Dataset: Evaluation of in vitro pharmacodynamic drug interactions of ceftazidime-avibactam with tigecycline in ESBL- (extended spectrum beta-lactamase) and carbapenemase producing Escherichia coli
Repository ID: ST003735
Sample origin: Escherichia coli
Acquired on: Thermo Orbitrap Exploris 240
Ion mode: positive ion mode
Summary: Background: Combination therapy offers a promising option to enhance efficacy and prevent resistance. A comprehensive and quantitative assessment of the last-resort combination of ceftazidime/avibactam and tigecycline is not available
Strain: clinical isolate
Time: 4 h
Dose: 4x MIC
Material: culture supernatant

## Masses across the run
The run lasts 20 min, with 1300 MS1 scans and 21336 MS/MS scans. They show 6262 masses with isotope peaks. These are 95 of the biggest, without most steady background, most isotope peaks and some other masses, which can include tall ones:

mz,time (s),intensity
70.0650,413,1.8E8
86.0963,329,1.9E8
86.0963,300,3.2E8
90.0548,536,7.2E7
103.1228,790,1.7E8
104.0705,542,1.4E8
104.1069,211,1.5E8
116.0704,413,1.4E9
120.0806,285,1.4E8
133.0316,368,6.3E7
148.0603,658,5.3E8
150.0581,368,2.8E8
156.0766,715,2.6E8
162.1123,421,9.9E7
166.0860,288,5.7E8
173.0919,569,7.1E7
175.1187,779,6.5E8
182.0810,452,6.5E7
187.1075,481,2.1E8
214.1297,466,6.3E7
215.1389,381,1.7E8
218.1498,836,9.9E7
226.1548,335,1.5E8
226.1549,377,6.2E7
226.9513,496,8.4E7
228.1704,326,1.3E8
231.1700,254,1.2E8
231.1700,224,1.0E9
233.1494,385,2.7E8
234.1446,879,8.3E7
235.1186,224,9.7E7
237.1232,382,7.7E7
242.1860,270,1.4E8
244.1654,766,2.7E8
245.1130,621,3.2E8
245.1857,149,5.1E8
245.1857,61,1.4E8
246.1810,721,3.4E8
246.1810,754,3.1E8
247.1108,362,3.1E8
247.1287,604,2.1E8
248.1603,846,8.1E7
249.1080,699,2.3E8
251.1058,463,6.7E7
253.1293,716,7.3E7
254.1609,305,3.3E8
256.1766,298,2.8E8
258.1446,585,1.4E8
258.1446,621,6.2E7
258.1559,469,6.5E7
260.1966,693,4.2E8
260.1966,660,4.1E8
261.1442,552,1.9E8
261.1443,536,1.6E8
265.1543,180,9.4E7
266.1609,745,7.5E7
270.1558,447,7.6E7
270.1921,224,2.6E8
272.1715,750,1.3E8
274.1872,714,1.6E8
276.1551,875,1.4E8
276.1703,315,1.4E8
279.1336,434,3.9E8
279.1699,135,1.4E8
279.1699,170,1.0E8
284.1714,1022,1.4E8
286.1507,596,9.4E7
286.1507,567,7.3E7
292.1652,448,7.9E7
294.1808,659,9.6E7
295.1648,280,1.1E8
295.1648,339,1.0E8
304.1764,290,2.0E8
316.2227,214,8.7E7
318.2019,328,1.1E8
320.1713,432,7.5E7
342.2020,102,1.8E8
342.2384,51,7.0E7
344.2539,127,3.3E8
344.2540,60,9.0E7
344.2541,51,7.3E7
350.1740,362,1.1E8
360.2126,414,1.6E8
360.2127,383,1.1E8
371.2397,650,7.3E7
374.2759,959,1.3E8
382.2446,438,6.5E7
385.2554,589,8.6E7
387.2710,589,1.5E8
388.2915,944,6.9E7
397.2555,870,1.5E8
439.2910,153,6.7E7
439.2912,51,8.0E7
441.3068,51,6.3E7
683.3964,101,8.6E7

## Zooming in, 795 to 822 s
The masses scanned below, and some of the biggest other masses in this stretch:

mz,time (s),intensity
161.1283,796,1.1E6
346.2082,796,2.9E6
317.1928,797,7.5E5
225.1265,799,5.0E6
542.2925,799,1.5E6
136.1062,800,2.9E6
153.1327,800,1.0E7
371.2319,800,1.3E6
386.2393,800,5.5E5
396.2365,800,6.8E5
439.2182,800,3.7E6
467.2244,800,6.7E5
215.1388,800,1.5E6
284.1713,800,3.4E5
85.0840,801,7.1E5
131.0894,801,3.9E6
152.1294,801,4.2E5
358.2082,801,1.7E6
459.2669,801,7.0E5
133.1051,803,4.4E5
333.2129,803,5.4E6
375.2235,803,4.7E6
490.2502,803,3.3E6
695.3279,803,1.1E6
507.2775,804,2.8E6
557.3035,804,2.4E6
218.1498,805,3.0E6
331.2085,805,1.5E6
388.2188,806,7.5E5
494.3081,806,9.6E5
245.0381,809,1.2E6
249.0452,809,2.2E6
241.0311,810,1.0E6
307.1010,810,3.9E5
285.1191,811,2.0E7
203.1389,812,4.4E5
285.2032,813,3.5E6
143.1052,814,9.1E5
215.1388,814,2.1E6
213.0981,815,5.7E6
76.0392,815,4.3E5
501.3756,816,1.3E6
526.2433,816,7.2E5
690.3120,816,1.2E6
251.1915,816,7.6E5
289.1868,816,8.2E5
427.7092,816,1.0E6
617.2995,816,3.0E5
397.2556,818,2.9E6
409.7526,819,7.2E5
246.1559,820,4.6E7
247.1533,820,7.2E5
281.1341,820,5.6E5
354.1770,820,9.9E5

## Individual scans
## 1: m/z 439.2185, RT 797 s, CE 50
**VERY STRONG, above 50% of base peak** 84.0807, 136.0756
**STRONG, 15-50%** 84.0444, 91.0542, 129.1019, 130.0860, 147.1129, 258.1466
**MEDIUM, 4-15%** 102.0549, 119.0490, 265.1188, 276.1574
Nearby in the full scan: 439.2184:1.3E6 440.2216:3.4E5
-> Assigned ions: 136.0756 C8H10NO+, 84.0807 C5H10N+. [M+H]+ of C20H30N4O7; probably Tyr-Glu-Lys, NCCCCC(NC(=O)C(CCC(=O)O)NC(=O)C(N)Cc1ccc(O)cc1)C(=O)O or a near isomer. Confidence 0.71. Class: Polypeptides.

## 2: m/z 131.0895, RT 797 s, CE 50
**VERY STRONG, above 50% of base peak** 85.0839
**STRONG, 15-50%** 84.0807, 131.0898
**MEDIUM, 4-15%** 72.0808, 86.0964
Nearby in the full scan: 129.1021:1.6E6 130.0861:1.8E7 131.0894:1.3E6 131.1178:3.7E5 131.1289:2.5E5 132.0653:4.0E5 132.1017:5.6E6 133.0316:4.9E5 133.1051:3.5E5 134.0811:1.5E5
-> Neutral losses: CH2O2 to 85.0839. Ion formula C6H12NO2+; adduct and structure open. What was isolated is the M+1 isotope of that ion.

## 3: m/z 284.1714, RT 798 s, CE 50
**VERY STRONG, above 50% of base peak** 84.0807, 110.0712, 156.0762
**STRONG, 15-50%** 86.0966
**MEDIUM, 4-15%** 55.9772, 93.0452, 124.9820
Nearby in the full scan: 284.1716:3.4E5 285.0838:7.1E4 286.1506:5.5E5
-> Peaks explained: 156.0762 C6H10N3O2+, 110.0712 C5H8N3+, 84.0807 C5H10N+. [M+H]+ of C12H21N5O3; probably lysylhistidine, NCCCCC(N)C(=O)NC(Cc1cnc[nH]1)C(=O)O or a near isomer. Confidence 0.71. Class: Carboxylic acids and derivatives.

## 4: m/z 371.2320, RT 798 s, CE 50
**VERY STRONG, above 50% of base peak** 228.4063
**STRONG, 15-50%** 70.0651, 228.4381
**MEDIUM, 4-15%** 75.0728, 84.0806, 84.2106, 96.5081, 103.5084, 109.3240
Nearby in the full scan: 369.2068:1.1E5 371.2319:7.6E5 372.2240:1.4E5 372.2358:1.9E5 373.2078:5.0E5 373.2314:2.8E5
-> Best ion formula, uncertain: C22H31N2O3+. A better scan would help confirm this. Some main peaks are unassigned, so the spectrum may be mixed.

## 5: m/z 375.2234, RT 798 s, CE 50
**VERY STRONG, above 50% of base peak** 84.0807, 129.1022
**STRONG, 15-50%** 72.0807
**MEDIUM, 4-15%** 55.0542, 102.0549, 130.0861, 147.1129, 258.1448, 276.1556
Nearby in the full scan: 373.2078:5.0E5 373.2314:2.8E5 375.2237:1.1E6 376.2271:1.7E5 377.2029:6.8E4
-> Assigned product ions: 130.0861 C6H12NO2+, 129.1022 C6H13N2O+, 84.0807 C5H10N+, 72.0807 C4H10N+. Likely formula C16H30N4O6 ([M+H]+, ion C16H31N4O6+). Confidence 0.96.

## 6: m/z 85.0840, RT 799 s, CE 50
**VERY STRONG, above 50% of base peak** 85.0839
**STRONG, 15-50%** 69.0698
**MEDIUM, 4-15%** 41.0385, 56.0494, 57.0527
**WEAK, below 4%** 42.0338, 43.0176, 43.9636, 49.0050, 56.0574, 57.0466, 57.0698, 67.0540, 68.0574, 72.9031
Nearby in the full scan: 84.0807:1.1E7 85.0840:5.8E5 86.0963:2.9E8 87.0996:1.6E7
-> Neutral losses: NH3 to 68.0574, C2H4 to 57.0527. Ion formula C5H10N+; adduct and structure open. What was isolated is the M+1 isotope of that ion.

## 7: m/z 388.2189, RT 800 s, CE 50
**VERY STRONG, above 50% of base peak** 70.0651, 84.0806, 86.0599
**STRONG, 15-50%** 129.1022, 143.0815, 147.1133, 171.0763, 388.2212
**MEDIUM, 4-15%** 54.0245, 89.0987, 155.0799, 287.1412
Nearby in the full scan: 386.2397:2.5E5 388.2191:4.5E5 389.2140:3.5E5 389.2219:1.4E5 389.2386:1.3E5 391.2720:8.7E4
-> Peaks explained: 171.0763 C7H11N2O3+, 143.0815 C6H11N2O2+, 129.1022 C6H13N2O+, 86.0599 C4H8NO+, 84.0806 C5H10N+, 70.0651 C4H8N+. Likely formula C16H29N5O6 ([M+H]+, ion C16H30N5O6+). Confidence 0.90. Class: Polypeptides.

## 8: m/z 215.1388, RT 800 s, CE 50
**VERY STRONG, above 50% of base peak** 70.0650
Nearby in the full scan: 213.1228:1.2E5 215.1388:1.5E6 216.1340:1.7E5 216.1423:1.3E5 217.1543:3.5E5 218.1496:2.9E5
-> [M+H]+ of C10H18N2O3; probably H-Pro-Val-OH, CC(C)C(NC(=O)C1CCCN1)C(=O)O or a near isomer. Confidence 0.78. Class: Carboxylic acids and derivatives.

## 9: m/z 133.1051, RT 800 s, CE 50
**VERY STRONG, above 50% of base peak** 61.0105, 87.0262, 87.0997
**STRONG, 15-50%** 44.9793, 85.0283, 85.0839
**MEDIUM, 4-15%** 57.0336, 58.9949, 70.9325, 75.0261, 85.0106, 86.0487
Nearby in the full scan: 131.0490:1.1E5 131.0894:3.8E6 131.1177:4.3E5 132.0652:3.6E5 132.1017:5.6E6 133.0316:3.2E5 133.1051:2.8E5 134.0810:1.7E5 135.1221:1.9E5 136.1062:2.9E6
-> Neutral losses: CH2O2 to 87.0997. Ion formula C6H14NO2+; adduct and structure open. What was isolated is the M+1 isotope of that ion. The spectrum may be mixed.

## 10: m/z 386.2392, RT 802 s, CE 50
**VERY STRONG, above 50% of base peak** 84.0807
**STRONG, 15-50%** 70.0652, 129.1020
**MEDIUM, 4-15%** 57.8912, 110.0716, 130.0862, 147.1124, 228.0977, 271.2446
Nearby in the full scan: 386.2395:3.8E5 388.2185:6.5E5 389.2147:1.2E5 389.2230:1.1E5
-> Peaks explained: 130.0862 C6H12NO2+, 129.1020 C6H13N2O+, 84.0807 C5H10N+, 70.0652 C4H8N+. Likely formula C17H31N5O5 ([M+H]+, ion C17H32N5O5+). Confidence 0.91.

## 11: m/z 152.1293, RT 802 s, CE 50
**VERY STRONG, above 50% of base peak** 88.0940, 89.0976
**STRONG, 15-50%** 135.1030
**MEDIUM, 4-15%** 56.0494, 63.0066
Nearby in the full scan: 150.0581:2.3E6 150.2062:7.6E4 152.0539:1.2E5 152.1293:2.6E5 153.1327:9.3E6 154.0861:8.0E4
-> Neutral losses: NH3 to 135.1030. No confident formula. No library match.

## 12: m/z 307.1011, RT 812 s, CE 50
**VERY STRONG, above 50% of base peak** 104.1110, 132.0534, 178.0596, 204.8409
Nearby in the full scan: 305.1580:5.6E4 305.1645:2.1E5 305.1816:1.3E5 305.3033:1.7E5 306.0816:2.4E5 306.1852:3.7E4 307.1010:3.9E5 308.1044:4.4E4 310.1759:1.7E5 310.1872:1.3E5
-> Likely formula C11H16N4O5 ([M+Na]+, ion C11H16N4NaO5+). This ion alone may not settle the call. Confidence 0.92.

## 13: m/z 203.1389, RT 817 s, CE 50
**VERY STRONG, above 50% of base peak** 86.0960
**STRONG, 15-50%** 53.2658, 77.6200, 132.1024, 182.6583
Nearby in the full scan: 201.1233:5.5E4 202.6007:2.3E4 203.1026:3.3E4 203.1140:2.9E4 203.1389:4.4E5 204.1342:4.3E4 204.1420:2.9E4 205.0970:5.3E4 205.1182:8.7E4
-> Likely formula C9H18N2O3 ([M+H]+, ion C9H19N2O3+). Confidence 0.98.
Structure candidates for C9H18N2O3 [M+H]+, most likely first:
  Ala-Leu, CC(C)CC(NC(=O)C(C)N)C(=O)O: 0.39
  Ala-Ile, CCC(C)C(NC(=O)C(C)N)C(=O)O: 0.10
  something else: 0.51

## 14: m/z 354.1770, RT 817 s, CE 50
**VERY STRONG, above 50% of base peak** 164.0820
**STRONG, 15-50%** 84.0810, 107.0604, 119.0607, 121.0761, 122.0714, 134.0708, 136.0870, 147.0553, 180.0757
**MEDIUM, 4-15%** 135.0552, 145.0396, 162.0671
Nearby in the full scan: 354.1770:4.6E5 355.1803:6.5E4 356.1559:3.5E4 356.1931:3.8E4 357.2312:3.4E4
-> Fragment formulas: 164.0820 C8H10N3O+, 147.0553 C8H7N2O+, 136.0870 C7H10N3+, 134.0708 C7H8N3+, 119.0607 C7H7N2+, 84.0810 C5H10N+. Likely formula C15H23N5O5 ([M+H]+, ion C15H24N5O5+). Confidence 0.76.

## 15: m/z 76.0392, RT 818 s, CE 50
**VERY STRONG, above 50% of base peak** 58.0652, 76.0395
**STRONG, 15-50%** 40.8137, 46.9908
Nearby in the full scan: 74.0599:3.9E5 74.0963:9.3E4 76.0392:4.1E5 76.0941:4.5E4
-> Best ion formula, uncertain: C2H6NO2+. A better scan would help confirm this. Some main peaks are unassigned, so the spectrum may be mixed.

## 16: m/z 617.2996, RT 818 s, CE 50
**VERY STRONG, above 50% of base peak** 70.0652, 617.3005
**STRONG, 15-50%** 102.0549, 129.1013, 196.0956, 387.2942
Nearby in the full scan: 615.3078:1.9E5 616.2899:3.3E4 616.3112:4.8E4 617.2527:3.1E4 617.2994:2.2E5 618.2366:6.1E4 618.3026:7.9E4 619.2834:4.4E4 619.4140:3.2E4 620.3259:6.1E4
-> Low-mass fragments fit 102.0549 C4H8NO2+, 70.0652 C4H8N+. No confident formula. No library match.

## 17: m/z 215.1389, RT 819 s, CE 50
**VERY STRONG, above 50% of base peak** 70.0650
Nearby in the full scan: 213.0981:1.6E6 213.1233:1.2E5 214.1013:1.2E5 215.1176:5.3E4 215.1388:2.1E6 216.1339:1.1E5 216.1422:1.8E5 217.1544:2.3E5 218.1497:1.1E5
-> [M+H]+ of C10H18N2O3; probably H-Pro-Val-OH, CC(C)C(NC(=O)C1CCCN1)C(=O)O or a near isomer. Confidence 0.78. Class: Carboxylic acids and derivatives.

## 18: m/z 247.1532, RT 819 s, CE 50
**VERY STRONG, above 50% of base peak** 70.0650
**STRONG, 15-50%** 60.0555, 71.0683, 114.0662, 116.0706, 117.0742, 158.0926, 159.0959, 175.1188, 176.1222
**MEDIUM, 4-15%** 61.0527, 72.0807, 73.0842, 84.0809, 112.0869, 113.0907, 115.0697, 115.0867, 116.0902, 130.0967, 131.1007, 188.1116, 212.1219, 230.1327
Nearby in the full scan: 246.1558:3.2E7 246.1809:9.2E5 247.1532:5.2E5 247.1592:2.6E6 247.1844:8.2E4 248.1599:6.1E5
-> Low-mass fragments fit 158.0926 C6H12N3O2+, 114.0662 C4H8N3O+, 84.0809 C5H10N+, 72.0807 C4H10N+, 70.0650 C4H8N+. No confident formula. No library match. The spectrum may be mixed.

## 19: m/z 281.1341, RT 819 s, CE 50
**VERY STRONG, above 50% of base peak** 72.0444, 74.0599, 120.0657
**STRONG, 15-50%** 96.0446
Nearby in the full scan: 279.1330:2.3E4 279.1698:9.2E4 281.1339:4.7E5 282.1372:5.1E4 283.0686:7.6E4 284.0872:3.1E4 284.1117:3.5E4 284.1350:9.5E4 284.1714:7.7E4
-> Best ion formula, uncertain: C10H21N2O7+. Confidence 0.61.
Structure candidates for C10H20N2O7 [M+H]+, most likely first:
  CC(O)C(NC1OC(CO)C(O)C(O)C1N)C(=O)O: 0.48
  something else: 0.52

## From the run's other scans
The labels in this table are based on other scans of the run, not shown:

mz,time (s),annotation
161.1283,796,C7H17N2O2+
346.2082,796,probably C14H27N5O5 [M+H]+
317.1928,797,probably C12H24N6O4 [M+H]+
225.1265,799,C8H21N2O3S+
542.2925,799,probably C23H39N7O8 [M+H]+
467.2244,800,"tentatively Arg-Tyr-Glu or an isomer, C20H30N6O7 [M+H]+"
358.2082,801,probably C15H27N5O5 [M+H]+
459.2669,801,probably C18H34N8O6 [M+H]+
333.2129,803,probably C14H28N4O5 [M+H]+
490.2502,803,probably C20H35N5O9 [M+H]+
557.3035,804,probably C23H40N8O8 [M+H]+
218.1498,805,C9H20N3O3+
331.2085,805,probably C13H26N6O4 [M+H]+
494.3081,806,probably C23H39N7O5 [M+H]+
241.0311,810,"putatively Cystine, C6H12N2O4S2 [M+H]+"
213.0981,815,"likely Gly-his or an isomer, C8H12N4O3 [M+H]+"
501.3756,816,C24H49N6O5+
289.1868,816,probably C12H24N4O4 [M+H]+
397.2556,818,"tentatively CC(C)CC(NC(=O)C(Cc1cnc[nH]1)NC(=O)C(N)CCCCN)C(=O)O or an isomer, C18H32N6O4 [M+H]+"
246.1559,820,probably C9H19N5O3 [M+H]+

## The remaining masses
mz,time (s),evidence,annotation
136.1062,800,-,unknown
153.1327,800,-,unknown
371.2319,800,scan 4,tentatively C22H31N2O3+ (the spectrum may be mixed)
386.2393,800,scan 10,probably C17H31N5O5 [M+H]+
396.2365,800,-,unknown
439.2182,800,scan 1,"likely Tyr-Glu-Lys or an isomer, C20H30N4O7 [M+H]+"
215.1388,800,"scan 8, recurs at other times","likely H-Pro-Val-OH or an isomer, C10H18N2O3 [M+H]+ (perhaps background, or a peak's tail)"
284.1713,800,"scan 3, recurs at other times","likely lysylhistidine or an isomer, C12H21N5O3 [M+H]+ (perhaps background, or a peak's tail)"
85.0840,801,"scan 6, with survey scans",probably an isotope peak of 84.0806
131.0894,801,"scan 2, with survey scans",probably an isotope peak of 130.0861
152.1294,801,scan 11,unknown
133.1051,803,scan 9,perhaps an isotope peak of C6H14NO2+
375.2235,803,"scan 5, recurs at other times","probably C16H30N4O6 [M+H]+ (perhaps background, or a peak's tail)"
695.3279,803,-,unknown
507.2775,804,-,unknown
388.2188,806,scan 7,probably C16H29N5O6 [M+H]+
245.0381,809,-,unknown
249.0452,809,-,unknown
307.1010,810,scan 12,probably C11H16N4O5 [M+Na]+
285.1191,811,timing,probably [M+H]+ of the molecule that gives 307.1010 (C11H16N4O5)
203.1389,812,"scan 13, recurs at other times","probably C9H18N2O3 [M+H]+ (perhaps background, or a peak's tail)"
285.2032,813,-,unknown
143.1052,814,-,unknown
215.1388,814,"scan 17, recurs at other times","likely H-Pro-Val-OH or an isomer, C10H18N2O3 [M+H]+ (perhaps background, or a peak's tail)"
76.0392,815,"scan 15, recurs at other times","tentatively C2H6NO2+ (the spectrum may be mixed) (perhaps background, or a peak's tail)"
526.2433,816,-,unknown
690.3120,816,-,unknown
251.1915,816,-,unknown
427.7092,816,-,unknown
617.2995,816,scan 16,unknown
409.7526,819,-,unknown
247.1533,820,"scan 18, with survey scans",probably an isotope peak of 246.1559
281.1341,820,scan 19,tentatively C10H21N2O7+
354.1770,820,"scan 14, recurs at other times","probably C15H23N5O5 [M+H]+ (perhaps background, or a peak's tail)"

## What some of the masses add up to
- At 810 s, 2 masses probably come from one molecule, C11H16N4O5: 307.1010 [M+Na]+ and 285.1191 [M+H]+.